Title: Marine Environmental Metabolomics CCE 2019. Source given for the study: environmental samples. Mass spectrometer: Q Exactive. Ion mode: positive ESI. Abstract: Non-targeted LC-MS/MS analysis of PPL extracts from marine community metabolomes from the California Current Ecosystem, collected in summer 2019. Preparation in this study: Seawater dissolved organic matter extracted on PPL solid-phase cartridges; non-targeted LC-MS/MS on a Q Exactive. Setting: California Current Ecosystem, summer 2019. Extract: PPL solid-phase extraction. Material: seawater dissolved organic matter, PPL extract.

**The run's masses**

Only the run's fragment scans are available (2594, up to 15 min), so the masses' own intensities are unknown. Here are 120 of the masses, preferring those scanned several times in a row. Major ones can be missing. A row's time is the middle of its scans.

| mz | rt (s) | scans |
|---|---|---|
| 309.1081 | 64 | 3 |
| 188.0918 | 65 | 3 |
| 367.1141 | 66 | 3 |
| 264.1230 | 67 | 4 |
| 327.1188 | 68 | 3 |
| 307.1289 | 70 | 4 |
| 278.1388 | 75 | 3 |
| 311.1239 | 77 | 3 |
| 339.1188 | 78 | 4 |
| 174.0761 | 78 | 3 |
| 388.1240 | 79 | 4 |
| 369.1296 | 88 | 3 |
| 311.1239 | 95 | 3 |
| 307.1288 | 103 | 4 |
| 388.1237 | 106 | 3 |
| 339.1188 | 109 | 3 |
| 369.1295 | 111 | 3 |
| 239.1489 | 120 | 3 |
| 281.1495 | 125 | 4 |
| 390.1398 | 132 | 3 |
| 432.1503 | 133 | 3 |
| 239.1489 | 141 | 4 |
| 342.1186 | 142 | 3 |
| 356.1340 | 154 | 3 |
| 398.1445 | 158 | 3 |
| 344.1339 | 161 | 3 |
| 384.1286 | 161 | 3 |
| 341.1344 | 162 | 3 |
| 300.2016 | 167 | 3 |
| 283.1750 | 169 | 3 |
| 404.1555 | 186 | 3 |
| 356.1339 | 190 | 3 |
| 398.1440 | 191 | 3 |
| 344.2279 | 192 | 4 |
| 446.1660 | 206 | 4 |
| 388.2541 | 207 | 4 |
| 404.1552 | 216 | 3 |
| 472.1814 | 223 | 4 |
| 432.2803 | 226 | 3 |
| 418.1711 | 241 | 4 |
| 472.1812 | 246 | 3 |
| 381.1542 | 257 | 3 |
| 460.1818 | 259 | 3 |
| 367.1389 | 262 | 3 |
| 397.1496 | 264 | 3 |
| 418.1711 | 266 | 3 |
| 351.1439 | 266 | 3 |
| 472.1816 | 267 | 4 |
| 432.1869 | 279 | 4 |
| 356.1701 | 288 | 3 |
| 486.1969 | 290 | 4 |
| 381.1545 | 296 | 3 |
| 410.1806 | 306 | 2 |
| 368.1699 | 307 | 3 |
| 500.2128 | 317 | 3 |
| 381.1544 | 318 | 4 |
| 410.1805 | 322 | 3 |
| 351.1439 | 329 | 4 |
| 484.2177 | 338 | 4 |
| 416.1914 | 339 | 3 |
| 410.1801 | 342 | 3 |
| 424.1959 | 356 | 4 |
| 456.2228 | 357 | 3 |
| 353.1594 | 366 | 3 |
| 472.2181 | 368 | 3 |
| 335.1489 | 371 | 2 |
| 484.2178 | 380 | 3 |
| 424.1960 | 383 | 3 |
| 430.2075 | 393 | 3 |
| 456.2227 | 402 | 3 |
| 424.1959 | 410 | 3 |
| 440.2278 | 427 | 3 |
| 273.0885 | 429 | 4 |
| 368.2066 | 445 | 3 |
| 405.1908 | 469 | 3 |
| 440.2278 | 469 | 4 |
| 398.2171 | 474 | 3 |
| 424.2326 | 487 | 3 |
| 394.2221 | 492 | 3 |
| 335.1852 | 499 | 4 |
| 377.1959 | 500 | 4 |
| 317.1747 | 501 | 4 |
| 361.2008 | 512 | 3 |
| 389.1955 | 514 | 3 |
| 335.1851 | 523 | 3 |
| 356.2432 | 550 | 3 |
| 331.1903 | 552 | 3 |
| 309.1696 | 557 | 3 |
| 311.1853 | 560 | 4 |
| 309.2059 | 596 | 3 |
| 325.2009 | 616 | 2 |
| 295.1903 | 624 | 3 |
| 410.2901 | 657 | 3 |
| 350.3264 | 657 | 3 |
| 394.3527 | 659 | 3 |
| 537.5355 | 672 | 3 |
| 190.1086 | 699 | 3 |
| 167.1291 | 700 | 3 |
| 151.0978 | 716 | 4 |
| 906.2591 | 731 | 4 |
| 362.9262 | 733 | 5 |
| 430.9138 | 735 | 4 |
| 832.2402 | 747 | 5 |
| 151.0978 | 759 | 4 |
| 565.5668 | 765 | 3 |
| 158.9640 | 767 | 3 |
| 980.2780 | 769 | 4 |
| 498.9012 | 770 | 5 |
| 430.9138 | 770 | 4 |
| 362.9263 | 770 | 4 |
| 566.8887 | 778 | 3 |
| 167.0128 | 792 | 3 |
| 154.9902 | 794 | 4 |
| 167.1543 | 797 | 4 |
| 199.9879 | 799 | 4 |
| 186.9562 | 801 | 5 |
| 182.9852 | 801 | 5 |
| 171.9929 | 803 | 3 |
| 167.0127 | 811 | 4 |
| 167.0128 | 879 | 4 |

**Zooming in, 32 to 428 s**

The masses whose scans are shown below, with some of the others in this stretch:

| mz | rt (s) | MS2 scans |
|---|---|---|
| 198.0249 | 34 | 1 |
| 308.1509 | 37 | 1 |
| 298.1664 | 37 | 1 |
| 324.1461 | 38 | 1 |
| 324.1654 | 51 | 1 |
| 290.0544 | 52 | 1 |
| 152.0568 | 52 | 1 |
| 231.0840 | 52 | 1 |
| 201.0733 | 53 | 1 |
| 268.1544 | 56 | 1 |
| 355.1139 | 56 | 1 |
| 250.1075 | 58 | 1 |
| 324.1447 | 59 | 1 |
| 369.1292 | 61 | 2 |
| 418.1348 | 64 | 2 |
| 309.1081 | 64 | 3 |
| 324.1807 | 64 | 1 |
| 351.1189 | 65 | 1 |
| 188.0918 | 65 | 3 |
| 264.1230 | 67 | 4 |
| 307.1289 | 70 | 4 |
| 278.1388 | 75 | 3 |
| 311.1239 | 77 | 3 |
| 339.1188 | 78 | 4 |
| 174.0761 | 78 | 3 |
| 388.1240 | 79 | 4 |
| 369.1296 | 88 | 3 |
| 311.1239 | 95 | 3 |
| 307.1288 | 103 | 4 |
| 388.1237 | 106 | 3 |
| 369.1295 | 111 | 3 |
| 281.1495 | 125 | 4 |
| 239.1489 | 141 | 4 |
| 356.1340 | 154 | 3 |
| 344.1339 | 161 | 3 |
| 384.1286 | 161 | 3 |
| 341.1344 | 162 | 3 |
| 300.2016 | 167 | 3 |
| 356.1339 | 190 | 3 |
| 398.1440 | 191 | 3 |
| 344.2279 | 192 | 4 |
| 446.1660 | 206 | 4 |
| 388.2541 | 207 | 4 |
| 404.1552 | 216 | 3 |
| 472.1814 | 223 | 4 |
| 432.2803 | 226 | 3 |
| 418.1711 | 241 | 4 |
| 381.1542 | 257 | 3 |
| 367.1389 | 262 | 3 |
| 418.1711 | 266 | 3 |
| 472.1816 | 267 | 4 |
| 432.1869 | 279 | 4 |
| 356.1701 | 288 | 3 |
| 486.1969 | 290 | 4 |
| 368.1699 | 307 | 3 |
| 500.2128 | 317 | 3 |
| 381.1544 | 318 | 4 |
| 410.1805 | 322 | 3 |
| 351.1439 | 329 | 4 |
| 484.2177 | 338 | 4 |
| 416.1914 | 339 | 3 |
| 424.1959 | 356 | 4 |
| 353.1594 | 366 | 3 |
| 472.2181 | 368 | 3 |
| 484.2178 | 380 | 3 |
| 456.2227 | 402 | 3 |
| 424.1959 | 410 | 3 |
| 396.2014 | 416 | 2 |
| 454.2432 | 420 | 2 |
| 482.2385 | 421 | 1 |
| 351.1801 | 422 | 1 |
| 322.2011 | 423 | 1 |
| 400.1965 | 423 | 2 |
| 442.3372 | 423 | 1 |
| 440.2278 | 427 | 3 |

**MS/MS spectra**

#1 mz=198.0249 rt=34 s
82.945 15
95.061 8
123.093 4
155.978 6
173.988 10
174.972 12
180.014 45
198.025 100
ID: Neutral losses: H2O to 180.014, C3H6 to 155.978. Formula: undetermined. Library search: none.

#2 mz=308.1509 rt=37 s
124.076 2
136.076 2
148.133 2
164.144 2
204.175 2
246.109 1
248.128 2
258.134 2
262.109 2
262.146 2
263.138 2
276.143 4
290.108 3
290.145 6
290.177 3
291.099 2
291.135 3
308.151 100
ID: Neutral losses: CH2O2 to 262.146, C2H6O to 262.109. Low-mass fragments fit 164.144 C11H18N+, 148.133 C7H18NO2+, 136.076 C8H10NO+, 124.076 C7H10NO+. Often a marker: 136.076 (tyrosine immonium); isomers are possible. Formula: undetermined. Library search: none.

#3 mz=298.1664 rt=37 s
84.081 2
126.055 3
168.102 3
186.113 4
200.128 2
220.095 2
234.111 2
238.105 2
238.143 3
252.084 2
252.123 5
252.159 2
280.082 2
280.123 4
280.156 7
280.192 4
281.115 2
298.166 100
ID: Low-mass fragments fit 126.055 C6H8NO2+, 84.081 C5H10N+. Often a marker: 84.081 (lysine or pipecolate immonium); isomers are possible. Formula: undetermined. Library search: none.

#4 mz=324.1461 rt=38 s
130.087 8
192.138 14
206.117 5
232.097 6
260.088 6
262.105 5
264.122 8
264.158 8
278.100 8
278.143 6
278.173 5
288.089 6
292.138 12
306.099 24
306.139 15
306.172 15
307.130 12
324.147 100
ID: Low-mass fragments fit 130.087 C6H12NO2+. Formula: undetermined. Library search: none.

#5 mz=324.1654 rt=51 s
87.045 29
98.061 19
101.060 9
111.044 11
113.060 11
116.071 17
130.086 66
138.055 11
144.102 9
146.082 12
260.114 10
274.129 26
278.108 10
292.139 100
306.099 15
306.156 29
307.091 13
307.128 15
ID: C13H26NO8+; most likely C13H25NO8 as [M+H]+. No structure assigned. Confidence 0.87.
Peak formulas, by exact mass:
  m/z 306.156 C13H24NO7+ (H2O lost)
  m/z 292.139 C12H22NO7+ (CH4O lost)
  m/z 274.129 C12H20NO6+
  m/z 260.114 C11H18NO6+
  m/z 146.082 C6H12NO3+ (C7H14O5 lost)
  m/z 144.102 C7H14NO2+ (C6H12O6 lost)
  m/z 138.055 C7H8NO2+
  m/z 130.086 C6H12NO2+ (C7H14O6 lost)
  m/z 116.071 C5H10NO2+
  m/z 113.060 C6H9O2+
  m/z 111.044 C6H7O2+
  m/z 101.060 C5H9O2+
  m/z 98.061 C5H8NO+
  m/z 87.045 C4H7O2+

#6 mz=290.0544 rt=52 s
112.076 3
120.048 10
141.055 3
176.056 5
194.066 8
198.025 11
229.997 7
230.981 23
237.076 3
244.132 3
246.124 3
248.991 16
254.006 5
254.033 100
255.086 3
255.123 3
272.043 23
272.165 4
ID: Neutral losses: 2 H2O to 254.033, C3H9N to 230.981. Formula: undetermined. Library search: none.

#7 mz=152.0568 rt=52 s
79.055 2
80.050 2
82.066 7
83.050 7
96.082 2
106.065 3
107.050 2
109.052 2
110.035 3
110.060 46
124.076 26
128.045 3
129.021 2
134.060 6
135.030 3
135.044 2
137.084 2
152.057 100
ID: Composition C5H6N5O+; not identified further.

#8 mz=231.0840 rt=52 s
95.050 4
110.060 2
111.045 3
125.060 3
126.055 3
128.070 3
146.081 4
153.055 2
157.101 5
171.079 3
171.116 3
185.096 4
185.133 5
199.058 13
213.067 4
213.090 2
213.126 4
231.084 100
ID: Composition C8H16NaO6+; not identified further. A better scan would help confirm this.

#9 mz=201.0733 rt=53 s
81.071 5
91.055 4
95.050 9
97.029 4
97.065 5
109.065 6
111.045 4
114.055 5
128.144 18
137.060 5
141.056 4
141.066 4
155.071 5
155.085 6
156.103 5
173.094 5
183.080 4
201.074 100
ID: Ion formula probably C7H14NaO5+. A better scan would help confirm this.

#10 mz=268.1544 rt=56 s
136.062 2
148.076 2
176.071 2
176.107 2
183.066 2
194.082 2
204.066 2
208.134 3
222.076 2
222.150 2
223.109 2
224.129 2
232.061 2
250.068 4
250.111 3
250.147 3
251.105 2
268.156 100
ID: C14H22NO4+; most likely C14H21NO4 as [M+H]+. No structure assigned. A better scan would help confirm this. Confidence 0.75.
Peak formulas, by exact mass:
  m/z 268.156 C14H22NO4+ precursor
  m/z 224.129 C12H18NO3+ (C2H4O lost)
  m/z 222.150 C13H20NO2+ (CH2O2 lost)
  m/z 208.134 C12H18NO2+ (C2H4O2 lost)
  m/z 194.082 C10H12NO3+ (C4H10O lost)
  m/z 183.066 C9H11O4+ (C5H11N lost)
  m/z 176.107 C11H14NO+ (C3H8O3 lost)
  m/z 148.076 C9H10NO+ (C5H12O3 lost)
  m/z 136.062 C4H10NO4+ (C10H12 lost)

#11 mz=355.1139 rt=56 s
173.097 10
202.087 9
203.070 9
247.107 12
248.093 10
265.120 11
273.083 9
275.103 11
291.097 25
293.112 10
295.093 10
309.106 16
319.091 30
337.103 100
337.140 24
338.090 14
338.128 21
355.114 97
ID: C15H19N2O8+; most likely C15H18N2O8 as [M+H]+. No structure assigned.

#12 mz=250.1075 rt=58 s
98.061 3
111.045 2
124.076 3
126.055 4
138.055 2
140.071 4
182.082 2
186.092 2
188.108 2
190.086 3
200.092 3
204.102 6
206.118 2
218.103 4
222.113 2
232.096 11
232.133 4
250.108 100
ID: Composition C13H16NO4+; not identified further. Confidence 0.99.
Peak formulas, by exact mass:
  m/z 250.108 C13H16NO4+ precursor
  m/z 222.113 C12H16NO3+ (CO lost)
  m/z 206.118 C12H16NO2+ (CO2 lost)
  m/z 204.102 C12H14NO2+ (CH2O2 lost)
  m/z 200.092 C9H14NO4+ (C4H2 lost)
  m/z 188.108 C12H14NO+ (CH2O3 lost)
  m/z 186.092 C12H12NO+ (CH2O2 + H2O lost)
  m/z 182.082 C9H12NO3+ (C4H4O lost)
  m/z 140.071 C7H10NO2+ (C6H6O2 lost)
  m/z 138.055 C7H8NO2+ (C6H8O2 lost)
  m/z 126.055 C6H8NO2+ (C7H8O2 lost)
  m/z 124.076 C7H10NO+ (C6H6O3 lost)
  m/z 111.045 C6H7O2+ (C7H9NO2 lost)
  m/z 98.061 C5H8NO+ (C8H8O3 lost)

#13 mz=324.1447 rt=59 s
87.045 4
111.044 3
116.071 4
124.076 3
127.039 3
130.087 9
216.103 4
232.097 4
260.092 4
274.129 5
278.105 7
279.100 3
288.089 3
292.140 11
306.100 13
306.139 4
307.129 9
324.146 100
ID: Neutral losses: C2H6O to 278.105. Low-mass fragments fit 130.087 C6H12NO2+, 127.039 C6H7O3+, 124.076 C7H10NO+, 116.071 C5H10NO2+, 111.044 C6H7O2+, 87.045 C4H7O2+. Formula: undetermined. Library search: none.

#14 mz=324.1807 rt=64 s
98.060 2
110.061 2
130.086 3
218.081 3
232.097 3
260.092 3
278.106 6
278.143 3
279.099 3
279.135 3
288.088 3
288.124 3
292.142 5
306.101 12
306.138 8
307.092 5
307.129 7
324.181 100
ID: Ion formula probably C17H26NO5+. A better scan would help confirm this.

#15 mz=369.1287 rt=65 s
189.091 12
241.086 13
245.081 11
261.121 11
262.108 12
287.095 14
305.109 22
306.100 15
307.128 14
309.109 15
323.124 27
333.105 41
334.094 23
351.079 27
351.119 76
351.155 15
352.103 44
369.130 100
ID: Composition C16H21N2O8+; not identified further. A better scan would help confirm this. Confidence 0.91.
Peak formulas, by exact mass:
  m/z 369.130 C16H21N2O8+ precursor
  m/z 352.103 C16H18NO8+ (NH3 lost)
  m/z 351.119 C16H19N2O7+ (H2O lost)
  m/z 334.094 C16H16NO7+ (H2O + NH3 lost)
  m/z 323.124 C15H19N2O6+ (CH2O2 lost)
  m/z 309.109 C14H17N2O6+ (C2H4O2 lost)
  m/z 262.108 C14H16NO4+ (C2H5NO4 lost)
  m/z 245.081 C14H13O4+ (C2H8N2O4 lost)
  m/z 241.086 C15H13O3+
  m/z 189.091 C12H13O2+ (C4H8N2O6 lost)

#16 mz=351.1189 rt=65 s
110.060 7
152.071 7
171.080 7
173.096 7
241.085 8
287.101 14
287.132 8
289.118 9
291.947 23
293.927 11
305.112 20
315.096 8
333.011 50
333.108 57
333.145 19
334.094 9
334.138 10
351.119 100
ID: Ion formula probably C16H19N2O7+.

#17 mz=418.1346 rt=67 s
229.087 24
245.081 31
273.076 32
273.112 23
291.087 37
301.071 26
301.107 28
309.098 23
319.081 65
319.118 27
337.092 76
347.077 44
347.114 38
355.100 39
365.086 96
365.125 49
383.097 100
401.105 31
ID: Ion formula probably C17H24NO11+. Confidence 0.85.
Peak formulas, by exact mass:
  m/z 347.077 C17H15O8+
  m/z 337.092 C16H17O8+
  m/z 319.081 C16H15O7+
  m/z 309.098 C15H17O7+ (C2H7NO4 lost)
  m/z 301.071 C16H13O6+
  m/z 291.087 C15H15O6+
  m/z 273.112 C16H17O4+
  m/z 273.076 C15H13O5+
  m/z 229.087 C14H13O3+

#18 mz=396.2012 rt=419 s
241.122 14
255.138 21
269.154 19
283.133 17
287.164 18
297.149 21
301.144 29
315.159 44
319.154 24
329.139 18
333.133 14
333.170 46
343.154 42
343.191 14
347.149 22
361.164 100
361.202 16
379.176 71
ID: C20H30NO7+; most likely C20H26O7 as [M+NH4]+. No structure assigned. Confidence 0.97.
Peak formulas, by exact mass:
  m/z 379.176 C20H27O7+ (NH3 lost)
  m/z 347.149 C19H23O6+
  m/z 333.170 C19H25O5+ (CH5NO2 lost)
  m/z 329.139 C19H21O5+
  m/z 319.154 C18H23O5+ (C2H7NO2 lost)
  m/z 301.144 C18H21O4+
  m/z 297.149 C19H21O3+
  m/z 287.164 C18H23O3+ (C2H7NO4 lost)
  m/z 283.133 C18H19O3+
  m/z 269.154 C18H21O2+
  m/z 255.138 C17H19O2+

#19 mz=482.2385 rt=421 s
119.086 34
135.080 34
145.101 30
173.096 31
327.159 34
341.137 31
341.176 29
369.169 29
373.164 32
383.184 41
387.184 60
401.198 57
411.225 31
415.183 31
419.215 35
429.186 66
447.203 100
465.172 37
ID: C24H36NO9+; most likely C24H32O9 as [M+NH4]+. No structure assigned.

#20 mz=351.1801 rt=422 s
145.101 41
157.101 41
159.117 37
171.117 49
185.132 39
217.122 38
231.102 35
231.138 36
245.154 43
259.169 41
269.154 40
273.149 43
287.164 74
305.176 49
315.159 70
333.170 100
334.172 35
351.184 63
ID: Neutral losses: H2O to 333.170, 2 H2O to 315.159, CH2O2 + H2O to 287.164, C6H12O6 to 171.117. Formula candidates: C19H27O6+ 0.92. Top candidate: [M+H]+ of C19H26O6. Assuming C19H27O6+: fragment formulas: 333.170 C19H25O5+, 315.159 C19H23O4+, 305.176 C18H25O4+, 287.164 C18H23O3+, 273.149 C17H21O3+, 269.154 C18H21O2+, 259.169 C17H23O2+, 245.154 C16H21O2+, 231.138 C15H19O2+, 231.102 C14H15O3+, 217.122 C14H17O2+, 185.132 C14H17+, 171.117 C13H15+, 159.117 C12H15+, 157.101 C12H13+, 145.101 C11H13+. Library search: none.

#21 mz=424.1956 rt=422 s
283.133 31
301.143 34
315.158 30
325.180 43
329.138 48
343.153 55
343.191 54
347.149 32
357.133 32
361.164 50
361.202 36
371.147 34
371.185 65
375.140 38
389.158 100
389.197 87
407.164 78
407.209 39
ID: Ion formula probably C21H30NO8+. This ion alone may not settle the call.

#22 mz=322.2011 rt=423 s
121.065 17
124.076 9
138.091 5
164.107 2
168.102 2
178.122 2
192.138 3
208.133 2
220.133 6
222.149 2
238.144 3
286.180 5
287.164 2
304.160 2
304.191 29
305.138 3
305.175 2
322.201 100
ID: Composition C18H28NO4+; not identified further. Confidence 1.00.
Peak formulas, by exact mass:
  m/z 322.201 C18H28NO4+ precursor
  m/z 305.175 C18H25O4+ (NH3 lost)
  m/z 238.144 C13H20NO3+ (C5H8O lost)
  m/z 222.149 C13H20NO2+ (C5H8O2 lost)
  m/z 220.133 C13H18NO2+ (C5H10O2 lost)
  m/z 208.133 C12H18NO2+ (C6H10O2 lost)
  m/z 192.138 C12H18NO+ (C6H10O3 lost)
  m/z 178.122 C11H16NO+ (C7H12O3 lost)
  m/z 168.102 C9H14NO2+ (C9H14O2 lost)
  m/z 164.107 C10H14NO+ (C8H14O3 lost)
  m/z 138.091 C8H12NO+ (C10H16O3 lost)
  m/z 124.076 C7H10NO+ (C11H18O3 lost)
  m/z 121.065 C8H9O+

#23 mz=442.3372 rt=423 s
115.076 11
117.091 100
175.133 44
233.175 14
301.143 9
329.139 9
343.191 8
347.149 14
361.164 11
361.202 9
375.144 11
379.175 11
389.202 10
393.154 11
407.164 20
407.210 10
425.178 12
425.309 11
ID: Likely PPG (7), CC(O)COC(C)COC(C)COC(C)COC(C)COC(C)COC(C)CO or a close isomer (C21H44O8, [M+NH4]+). Confidence 0.76. Likely class: Organooxygen compounds.
Peak formulas, by exact mass:
  m/z 233.175 C12H25O4+
  m/z 175.133 C9H19O3+
  m/z 117.091 C6H13O2+
  m/z 115.076 C6H11O2+
Ranked candidates for C21H44O8 [M+NH4]+:
  PPG (7), CC(O)COC(C)COC(C)COC(C)COC(C)COC(C)COC(C)CO, p=16%
  none of these, p=84%

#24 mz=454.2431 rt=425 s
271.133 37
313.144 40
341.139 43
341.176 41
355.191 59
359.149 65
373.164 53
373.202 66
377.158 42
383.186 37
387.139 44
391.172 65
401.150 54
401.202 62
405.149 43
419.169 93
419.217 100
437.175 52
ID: Composition C23H36NO8+; not identified further. A better scan would help confirm this.

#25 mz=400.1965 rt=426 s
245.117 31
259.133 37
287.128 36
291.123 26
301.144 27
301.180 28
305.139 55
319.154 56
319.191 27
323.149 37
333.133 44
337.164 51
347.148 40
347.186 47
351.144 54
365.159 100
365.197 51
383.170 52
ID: C19H30NO8+; most likely C19H26O8 as [M+NH4]+. No structure assigned.

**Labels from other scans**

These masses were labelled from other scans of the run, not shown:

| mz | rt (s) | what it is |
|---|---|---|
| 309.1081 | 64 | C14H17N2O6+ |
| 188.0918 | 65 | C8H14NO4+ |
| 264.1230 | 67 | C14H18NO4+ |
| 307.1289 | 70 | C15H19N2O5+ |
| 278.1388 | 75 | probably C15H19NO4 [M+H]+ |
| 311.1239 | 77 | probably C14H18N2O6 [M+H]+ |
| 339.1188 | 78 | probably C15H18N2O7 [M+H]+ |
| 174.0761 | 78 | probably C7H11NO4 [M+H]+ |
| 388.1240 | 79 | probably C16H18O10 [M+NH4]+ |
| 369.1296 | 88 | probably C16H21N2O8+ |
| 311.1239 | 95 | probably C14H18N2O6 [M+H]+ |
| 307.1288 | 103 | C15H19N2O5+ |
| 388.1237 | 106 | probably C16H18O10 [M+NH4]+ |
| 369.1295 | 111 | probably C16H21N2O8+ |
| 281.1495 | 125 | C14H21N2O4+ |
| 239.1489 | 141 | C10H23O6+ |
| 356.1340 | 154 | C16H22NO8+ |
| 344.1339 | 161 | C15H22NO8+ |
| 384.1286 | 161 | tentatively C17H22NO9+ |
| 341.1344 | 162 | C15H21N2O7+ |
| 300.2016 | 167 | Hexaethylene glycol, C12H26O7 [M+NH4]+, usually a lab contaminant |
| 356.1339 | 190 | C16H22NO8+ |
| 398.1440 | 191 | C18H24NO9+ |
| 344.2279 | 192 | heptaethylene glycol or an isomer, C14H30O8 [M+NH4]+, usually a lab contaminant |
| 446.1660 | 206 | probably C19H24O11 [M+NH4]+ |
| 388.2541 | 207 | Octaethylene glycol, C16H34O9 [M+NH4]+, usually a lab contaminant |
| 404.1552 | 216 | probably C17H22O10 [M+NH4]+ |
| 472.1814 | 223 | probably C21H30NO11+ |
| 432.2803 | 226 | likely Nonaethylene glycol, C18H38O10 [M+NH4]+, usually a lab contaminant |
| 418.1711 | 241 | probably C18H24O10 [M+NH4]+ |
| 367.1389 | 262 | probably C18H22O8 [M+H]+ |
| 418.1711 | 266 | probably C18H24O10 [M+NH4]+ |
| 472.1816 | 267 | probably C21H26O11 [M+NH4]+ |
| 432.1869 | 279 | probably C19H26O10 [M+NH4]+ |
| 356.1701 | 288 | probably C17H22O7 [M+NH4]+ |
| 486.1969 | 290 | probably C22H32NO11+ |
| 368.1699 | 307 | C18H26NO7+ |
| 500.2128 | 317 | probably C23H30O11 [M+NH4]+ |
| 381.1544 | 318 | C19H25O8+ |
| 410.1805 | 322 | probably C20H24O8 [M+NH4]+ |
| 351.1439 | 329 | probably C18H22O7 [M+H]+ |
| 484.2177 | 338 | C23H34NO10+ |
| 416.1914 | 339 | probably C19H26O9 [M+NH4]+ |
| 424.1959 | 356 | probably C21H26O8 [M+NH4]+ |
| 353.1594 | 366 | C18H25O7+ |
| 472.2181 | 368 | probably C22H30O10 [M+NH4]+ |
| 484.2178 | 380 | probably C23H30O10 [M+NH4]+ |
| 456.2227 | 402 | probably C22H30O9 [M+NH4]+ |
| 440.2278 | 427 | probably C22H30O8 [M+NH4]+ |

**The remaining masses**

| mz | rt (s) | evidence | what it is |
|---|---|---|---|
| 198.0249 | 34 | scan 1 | unlabelled |
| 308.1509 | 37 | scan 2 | unlabelled |
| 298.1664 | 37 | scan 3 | unlabelled |
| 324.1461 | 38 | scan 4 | unlabelled |
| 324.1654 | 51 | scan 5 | probably C13H25NO8 [M+H]+ |
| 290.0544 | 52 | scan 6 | unlabelled |
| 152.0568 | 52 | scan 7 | probably C5H6N5O+ |
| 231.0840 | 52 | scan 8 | probably C8H16NaO6+ |
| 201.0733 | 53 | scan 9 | tentatively C7H14NaO5+ |
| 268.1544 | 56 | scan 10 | probably C14H21NO4 [M+H]+ |
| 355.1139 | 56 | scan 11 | probably C15H18N2O8 [M+H]+ |
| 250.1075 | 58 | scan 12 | C13H16NO4+ |
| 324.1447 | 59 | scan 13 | unlabelled |
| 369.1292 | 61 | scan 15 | probably C16H21N2O8+ |
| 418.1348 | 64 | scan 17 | tentatively C17H24NO11+ |
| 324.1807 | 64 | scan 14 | tentatively C17H26NO5+ |
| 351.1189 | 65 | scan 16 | tentatively C16H19N2O7+ |
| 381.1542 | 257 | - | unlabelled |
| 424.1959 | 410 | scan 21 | tentatively C21H30NO8+ |
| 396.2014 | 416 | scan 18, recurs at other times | probably C20H26O7 [M+NH4]+ (perhaps background, or a peak's tail) |
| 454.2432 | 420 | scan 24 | probably C23H36NO8+ |
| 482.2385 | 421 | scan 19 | probably C24H32O9 [M+NH4]+ |
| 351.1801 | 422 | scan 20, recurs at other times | unlabelled (perhaps background, or a peak's tail) |
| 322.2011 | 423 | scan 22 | C18H28NO4+ |
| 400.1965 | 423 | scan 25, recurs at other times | probably C19H26O8 [M+NH4]+ (perhaps background, or a peak's tail) |
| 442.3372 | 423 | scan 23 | likely PPG (7) or an isomer, C21H44O8 [M+NH4]+, usually a lab contaminant |